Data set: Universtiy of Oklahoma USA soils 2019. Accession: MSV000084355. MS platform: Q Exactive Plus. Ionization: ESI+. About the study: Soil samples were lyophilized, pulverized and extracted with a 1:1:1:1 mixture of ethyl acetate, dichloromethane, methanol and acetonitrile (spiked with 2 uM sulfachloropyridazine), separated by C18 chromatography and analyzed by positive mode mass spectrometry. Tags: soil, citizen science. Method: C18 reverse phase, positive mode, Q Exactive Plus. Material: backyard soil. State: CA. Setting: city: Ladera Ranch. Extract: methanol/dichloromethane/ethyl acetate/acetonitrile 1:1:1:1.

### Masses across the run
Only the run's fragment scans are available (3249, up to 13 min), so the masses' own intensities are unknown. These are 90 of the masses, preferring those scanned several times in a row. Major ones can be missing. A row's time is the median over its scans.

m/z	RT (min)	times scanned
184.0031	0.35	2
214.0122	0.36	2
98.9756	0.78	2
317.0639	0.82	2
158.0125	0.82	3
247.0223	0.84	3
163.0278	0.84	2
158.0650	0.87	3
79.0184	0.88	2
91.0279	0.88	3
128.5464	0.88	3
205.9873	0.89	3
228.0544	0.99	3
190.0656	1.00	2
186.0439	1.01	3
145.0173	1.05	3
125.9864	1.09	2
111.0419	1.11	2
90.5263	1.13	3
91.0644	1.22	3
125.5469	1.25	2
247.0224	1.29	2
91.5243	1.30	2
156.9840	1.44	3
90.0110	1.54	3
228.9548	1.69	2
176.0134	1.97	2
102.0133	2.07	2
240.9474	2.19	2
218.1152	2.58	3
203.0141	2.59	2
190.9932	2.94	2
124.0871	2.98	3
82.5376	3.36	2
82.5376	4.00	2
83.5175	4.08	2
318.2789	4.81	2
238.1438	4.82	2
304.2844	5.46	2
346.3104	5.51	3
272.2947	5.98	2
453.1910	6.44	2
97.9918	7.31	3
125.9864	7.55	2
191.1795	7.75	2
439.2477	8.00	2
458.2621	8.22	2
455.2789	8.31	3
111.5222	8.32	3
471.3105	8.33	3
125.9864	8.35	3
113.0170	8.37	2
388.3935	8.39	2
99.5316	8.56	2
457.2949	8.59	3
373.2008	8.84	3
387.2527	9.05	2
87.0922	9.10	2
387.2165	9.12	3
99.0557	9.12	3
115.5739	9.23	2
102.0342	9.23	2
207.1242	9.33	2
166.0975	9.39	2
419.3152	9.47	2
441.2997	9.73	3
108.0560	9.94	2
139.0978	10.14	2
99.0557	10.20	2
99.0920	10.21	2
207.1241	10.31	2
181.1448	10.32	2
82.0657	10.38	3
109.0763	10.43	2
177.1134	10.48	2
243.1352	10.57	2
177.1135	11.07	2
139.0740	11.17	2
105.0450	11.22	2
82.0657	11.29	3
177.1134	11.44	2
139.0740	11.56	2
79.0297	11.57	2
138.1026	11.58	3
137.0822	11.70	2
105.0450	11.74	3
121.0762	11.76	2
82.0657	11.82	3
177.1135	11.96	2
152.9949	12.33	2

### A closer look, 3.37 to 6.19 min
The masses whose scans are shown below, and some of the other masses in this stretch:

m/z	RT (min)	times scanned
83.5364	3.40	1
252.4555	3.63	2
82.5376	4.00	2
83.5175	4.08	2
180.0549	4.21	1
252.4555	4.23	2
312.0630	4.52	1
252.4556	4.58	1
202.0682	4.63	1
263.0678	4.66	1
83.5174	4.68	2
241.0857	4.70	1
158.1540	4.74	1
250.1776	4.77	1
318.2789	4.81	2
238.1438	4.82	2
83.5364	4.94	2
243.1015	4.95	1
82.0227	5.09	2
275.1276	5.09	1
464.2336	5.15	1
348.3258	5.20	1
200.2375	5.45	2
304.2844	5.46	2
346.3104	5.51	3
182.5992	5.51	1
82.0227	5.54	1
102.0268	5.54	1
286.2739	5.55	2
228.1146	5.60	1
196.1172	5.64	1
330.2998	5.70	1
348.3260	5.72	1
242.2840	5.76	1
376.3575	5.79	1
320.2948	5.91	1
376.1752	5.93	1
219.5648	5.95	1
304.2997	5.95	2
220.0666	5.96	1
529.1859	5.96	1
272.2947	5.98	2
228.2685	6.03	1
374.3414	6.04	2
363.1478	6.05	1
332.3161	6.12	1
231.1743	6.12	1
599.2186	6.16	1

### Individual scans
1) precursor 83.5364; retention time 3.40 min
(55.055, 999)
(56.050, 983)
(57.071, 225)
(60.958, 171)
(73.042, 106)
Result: Formula: undetermined. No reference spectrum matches.

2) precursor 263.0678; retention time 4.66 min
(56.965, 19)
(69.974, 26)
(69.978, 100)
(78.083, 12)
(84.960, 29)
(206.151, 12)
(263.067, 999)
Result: Tentative composition C15H12NaO3+. This ion alone may not settle the call.

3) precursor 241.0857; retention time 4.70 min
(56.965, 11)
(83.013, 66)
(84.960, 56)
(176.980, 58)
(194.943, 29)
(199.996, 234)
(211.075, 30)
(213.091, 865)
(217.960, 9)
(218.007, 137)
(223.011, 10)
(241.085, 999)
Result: Tentative composition C15H13O3+. Confidence 0.82.
Chance of each structure for C15H12O3 [M+H]+:
  1,4-dimethyldibenzo-p-dioxin-2-carbaldehyde, Cc1cc(C=O)c(C)c2c1Oc1ccccc1O2 (14%)
  not listed (86%)
Peak assignments:
  83.013: C4H3O2+
  213.091: C14H13O2+ loss of CO
  241.085: C15H13O3+ precursor

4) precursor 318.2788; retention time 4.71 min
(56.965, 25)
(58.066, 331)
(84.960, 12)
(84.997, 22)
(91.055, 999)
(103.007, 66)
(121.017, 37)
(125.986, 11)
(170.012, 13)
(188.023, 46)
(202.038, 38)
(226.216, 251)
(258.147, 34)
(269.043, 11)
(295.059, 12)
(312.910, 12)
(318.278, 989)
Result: Likely formula C21H36NO ([M]+, ion C21H36NO+). Confidence 0.92.
Chance of each structure for C21H36NO [M]+:
  CC(=O)CCCCCCCCCC[N+](C)(C)Cc1ccccc1 (in silico) (23%)
  not listed (77%)
Peak assignments:
  58.066: C3H8N+
  91.055: C7H7+
  226.216: C14H28NO+ loss of C7H8
  318.278: C21H36NO+ precursor

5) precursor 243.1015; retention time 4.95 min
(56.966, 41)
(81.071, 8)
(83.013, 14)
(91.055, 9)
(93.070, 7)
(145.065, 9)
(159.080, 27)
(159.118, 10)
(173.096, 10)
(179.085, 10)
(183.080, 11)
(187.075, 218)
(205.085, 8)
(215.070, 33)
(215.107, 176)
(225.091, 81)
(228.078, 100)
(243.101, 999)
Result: Ion formula C15H15O3+; adduct and structure open. Confidence 1.00.
Peak assignments:
  83.013: C4H3O2+
  91.055: C7H7+
  145.065: C10H9O+ loss of C5H6O2
  159.080: C11H11O+ loss of C4H4O2
  159.118: C12H15+ loss of C3O3
  173.096: C12H13O+ loss of C3H2O2
  179.085: C14H11+ loss of CH2O2 + H2O
  183.080: C13H11O+ loss of C2H4O2
  187.075: C12H11O2+ loss of C3H4O
  215.070: C13H11O3+ loss of C2H4
  215.107: C14H15O2+ loss of CO
  225.091: C15H13O2+ loss of H2O
  228.078: C14H12O3+•
  243.101: C15H15O3+ precursor

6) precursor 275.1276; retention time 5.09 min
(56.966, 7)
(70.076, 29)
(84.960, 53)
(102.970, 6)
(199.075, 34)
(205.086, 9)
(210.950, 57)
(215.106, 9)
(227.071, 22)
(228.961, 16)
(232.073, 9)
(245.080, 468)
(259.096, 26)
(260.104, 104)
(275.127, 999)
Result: Ion formula C16H19O4+; adduct and structure open. Confidence 0.97.
Peak assignments:
  199.075: C13H11O2+ loss of C3H8O2
  227.071: C14H11O3+
  245.080: C14H13O4+ loss of C2H6
  259.096: C15H15O4+ loss of CH4
  260.104: C15H16O4+•
  275.127: C16H19O4+ precursor

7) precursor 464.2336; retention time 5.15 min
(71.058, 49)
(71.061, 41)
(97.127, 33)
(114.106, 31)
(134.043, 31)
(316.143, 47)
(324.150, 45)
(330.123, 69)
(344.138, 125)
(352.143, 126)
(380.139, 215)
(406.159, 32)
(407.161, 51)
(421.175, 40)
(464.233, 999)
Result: Tentative composition C30H30N3O2+.

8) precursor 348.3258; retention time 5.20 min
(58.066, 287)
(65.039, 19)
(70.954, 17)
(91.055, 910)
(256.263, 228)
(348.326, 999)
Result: Ion formula C23H42NO+; adduct and structure open. Confidence 1.00.
Peak assignments:
  58.066: C3H8N+
  91.055: C7H7+
  256.263: C16H34NO+ loss of C7H8
  348.326: C23H42NO+ precursor

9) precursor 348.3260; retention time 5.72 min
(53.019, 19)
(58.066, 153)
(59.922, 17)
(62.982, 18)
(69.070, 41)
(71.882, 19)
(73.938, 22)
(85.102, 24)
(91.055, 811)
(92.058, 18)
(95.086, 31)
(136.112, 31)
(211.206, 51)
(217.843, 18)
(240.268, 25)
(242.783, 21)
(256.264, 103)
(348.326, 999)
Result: Ion formula C23H42NO+; adduct and structure open. Confidence 1.00.
Peak assignments:
  58.066: C3H8N+
  69.070: C5H9+
  91.055: C7H7+
  211.206: C14H27O+
  256.264: C16H34NO+ loss of C7H8
  348.326: C23H42NO+ precursor

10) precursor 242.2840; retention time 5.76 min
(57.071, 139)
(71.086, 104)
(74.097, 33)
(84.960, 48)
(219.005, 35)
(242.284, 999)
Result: Ion formula C16H36N+; adduct and structure open. Confidence 1.00.
Peak assignments:
  57.071: C4H9+
  71.086: C5H11+
  74.097: C4H12N+
  242.284: C16H36N+ precursor

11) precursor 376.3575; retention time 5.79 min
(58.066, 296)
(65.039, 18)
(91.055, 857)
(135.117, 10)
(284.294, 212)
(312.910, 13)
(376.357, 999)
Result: Likely formula C25H46NO ([M]+, ion C25H46NO+). Confidence 0.97.
Chance of each structure for C25H46NO [M]+:
  C[N+](C)(CCCCCCCCCCCCCCCCO)Cc1ccccc1 (in silico) (18%)
  not listed (82%)
Peak assignments:
  58.066: C3H8N+
  91.055: C7H7+
  284.294: C18H38NO+ loss of C7H8
  376.357: C25H46NO+ precursor

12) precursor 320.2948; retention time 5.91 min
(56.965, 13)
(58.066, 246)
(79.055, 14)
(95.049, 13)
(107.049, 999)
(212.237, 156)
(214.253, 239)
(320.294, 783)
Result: Likely formula C21H38NO ([M]+, ion C21H38NO+). Confidence 0.82.
Chance of each structure for C21H38NO [M]+:
  dodecyl-[(3-hydroxyphenyl)methyl]-dimethylazanium, CCCCCCCCCCCC[N+](C)(C)Cc1cccc(O)c1 (15%)
  CCCCCCCCCCCC[N+](C)(C)Cc1ccc(O)cc1 (in silico) (14%)
  dodecyl-[(2-hydroxyphenyl)methyl]-dimethylazanium, CCCCCCCCCCCC[N+](C)(C)Cc1ccccc1O (12%)
  not listed (59%)
Peak assignments:
  58.066: C3H8N+
  107.049: C7H7O+
  212.237: C14H30N+
  214.253: C14H32N+
  320.294: C21H38NO+ precursor

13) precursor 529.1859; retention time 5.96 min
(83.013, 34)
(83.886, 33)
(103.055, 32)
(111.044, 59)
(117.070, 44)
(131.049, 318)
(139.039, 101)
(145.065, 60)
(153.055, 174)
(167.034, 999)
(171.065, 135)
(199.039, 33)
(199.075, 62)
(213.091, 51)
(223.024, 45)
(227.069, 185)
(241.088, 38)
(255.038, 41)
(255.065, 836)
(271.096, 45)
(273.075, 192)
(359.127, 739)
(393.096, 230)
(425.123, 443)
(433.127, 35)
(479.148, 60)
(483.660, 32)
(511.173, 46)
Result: Likely formula C31H28O8 ([M+H]+, ion C31H29O8+). Confidence 0.95.
Peak assignments:
  111.044: C6H7O2+
  117.070: C9H9+
  131.049: C9H7O+
  139.039: C7H7O3+
  145.065: C10H9O+
  153.055: C8H9O3+
  167.034: C8H7O4+
  171.065: C8H11O4+
  199.075: C13H11O2+
  213.091: C14H13O2+
  223.024: C10H7O6+
  255.065: C15H11O4+
  271.096: C16H15O4+
  273.075: C15H13O5+
  359.127: C23H19O4+
  393.096: C22H17O7+
  425.123: C23H21O8+
  479.148: C30H23O6+

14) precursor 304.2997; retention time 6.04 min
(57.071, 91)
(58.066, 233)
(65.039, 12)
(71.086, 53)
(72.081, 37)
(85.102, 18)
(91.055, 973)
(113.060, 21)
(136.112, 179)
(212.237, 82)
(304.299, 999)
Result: Likely formula C21H38N ([M]+, ion C21H38N+). Confidence 0.86.
Peak assignments:
  57.071: C4H9+
  58.066: C3H8N+
  71.086: C5H11+
  91.055: C7H7+
  136.112: C9H14N+
  212.237: C14H30N+ loss of C7H8
  304.299: C21H38N+ precursor

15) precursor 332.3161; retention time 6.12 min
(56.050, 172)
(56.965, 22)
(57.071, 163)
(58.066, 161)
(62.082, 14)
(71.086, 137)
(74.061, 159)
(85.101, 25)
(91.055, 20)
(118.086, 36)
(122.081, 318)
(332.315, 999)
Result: Ion formula C19H42NO3+; adduct and structure open. Confidence 0.95.
Chance of each structure for C19H42NO3 [M]+:
  CCCCCCCCCCCCCCC[N+](O)(CCO)CCO (in silico) (15%)
  not listed (85%)
Peak assignments:
  56.050: C3H6N+
  57.071: C4H9+
  58.066: C3H8N+
  71.086: C5H11+
  74.061: C3H8NO+
  85.101: C6H13+
  91.055: C7H7+
  118.086: C5H12NO2+
  122.081: C4H12NO3+
  332.315: C19H42NO3+ precursor

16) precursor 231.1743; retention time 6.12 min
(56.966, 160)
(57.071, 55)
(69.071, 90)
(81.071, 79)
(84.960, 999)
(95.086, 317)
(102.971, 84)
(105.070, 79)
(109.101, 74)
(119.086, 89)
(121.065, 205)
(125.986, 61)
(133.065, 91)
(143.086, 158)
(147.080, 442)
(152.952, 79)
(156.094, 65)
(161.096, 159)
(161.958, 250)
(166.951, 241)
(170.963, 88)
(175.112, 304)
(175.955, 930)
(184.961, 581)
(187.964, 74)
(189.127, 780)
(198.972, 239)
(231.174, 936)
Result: Tentative composition C16H23O+.

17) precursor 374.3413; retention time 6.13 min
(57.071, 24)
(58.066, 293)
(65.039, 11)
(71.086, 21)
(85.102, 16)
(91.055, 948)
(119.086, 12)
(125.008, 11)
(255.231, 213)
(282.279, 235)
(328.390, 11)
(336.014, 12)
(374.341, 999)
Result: Likely formula C25H44NO ([M]+, ion C25H44NO+). Confidence 0.95.
Chance of each structure for C25H44NO [M]+:
  benzyl-hexadecanoyl-dimethylazanium, CCCCCCCCCCCCCCCC(=O)[N+](C)(C)Cc1ccccc1 (16%)
  CC(=O)CCCCCCCCCCCCCC[N+](C)(C)Cc1ccccc1 (in silico) (14%)
  not listed (70%)
Peak assignments:
  58.066: C3H8N+
  91.055: C7H7+
  282.279: C18H36NO+ loss of C7H8
  374.341: C25H44NO+ precursor

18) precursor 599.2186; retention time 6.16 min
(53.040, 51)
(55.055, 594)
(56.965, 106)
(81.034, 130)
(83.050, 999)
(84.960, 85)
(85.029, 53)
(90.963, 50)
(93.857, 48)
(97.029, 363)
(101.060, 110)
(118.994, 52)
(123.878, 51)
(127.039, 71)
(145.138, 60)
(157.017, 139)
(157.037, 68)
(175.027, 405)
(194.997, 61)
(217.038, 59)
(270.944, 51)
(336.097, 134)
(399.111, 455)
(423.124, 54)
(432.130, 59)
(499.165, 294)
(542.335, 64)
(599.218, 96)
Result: Fragments with one fitting formula: 101.060 C5H9O2+, 97.029 C5H5O2+, 85.029 C4H5O2+, 83.050 C5H7O+, 81.034 C5H5O+, 55.055 C4H7+. Formula: undetermined. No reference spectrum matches.

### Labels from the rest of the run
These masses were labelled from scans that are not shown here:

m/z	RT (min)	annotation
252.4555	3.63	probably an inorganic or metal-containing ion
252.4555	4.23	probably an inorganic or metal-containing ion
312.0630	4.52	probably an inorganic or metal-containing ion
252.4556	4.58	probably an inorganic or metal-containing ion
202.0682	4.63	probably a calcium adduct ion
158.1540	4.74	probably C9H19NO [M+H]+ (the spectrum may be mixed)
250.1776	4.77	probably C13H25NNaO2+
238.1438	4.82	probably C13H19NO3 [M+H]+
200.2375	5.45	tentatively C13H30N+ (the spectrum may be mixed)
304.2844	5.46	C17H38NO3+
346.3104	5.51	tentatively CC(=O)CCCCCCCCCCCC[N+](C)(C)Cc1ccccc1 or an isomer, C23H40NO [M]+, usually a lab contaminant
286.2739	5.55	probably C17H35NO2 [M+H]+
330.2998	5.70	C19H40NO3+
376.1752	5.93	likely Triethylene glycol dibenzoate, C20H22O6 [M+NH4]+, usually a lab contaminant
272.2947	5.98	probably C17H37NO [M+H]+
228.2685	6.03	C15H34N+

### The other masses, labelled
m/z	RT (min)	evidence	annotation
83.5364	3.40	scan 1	unknown
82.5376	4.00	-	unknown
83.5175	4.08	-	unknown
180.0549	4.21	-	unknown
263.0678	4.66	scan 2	tentatively C15H12NaO3+
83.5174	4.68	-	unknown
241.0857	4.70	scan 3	tentatively C15H13O3+
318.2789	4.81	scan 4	probably C21H36NO [M]+
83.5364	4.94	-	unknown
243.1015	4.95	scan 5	C15H15O3+
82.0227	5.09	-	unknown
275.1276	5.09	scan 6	C16H19O4+
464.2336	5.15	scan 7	tentatively C30H30N3O2+
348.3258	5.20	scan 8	C23H42NO+
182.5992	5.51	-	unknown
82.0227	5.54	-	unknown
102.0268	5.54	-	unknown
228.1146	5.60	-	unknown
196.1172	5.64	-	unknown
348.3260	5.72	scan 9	C23H42NO+
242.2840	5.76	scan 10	C16H36N+
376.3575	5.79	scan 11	probably C25H46NO [M]+
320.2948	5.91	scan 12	probably C21H38NO [M]+
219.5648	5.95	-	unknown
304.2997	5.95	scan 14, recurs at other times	probably C21H38N [M]+ (perhaps background, or a peak's tail)
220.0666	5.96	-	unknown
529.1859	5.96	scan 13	probably C31H28O8 [M+H]+
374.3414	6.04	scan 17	probably C25H44NO [M]+
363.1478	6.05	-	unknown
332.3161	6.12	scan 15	C19H42NO3+
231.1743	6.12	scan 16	tentatively C16H23O+
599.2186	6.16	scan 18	unknown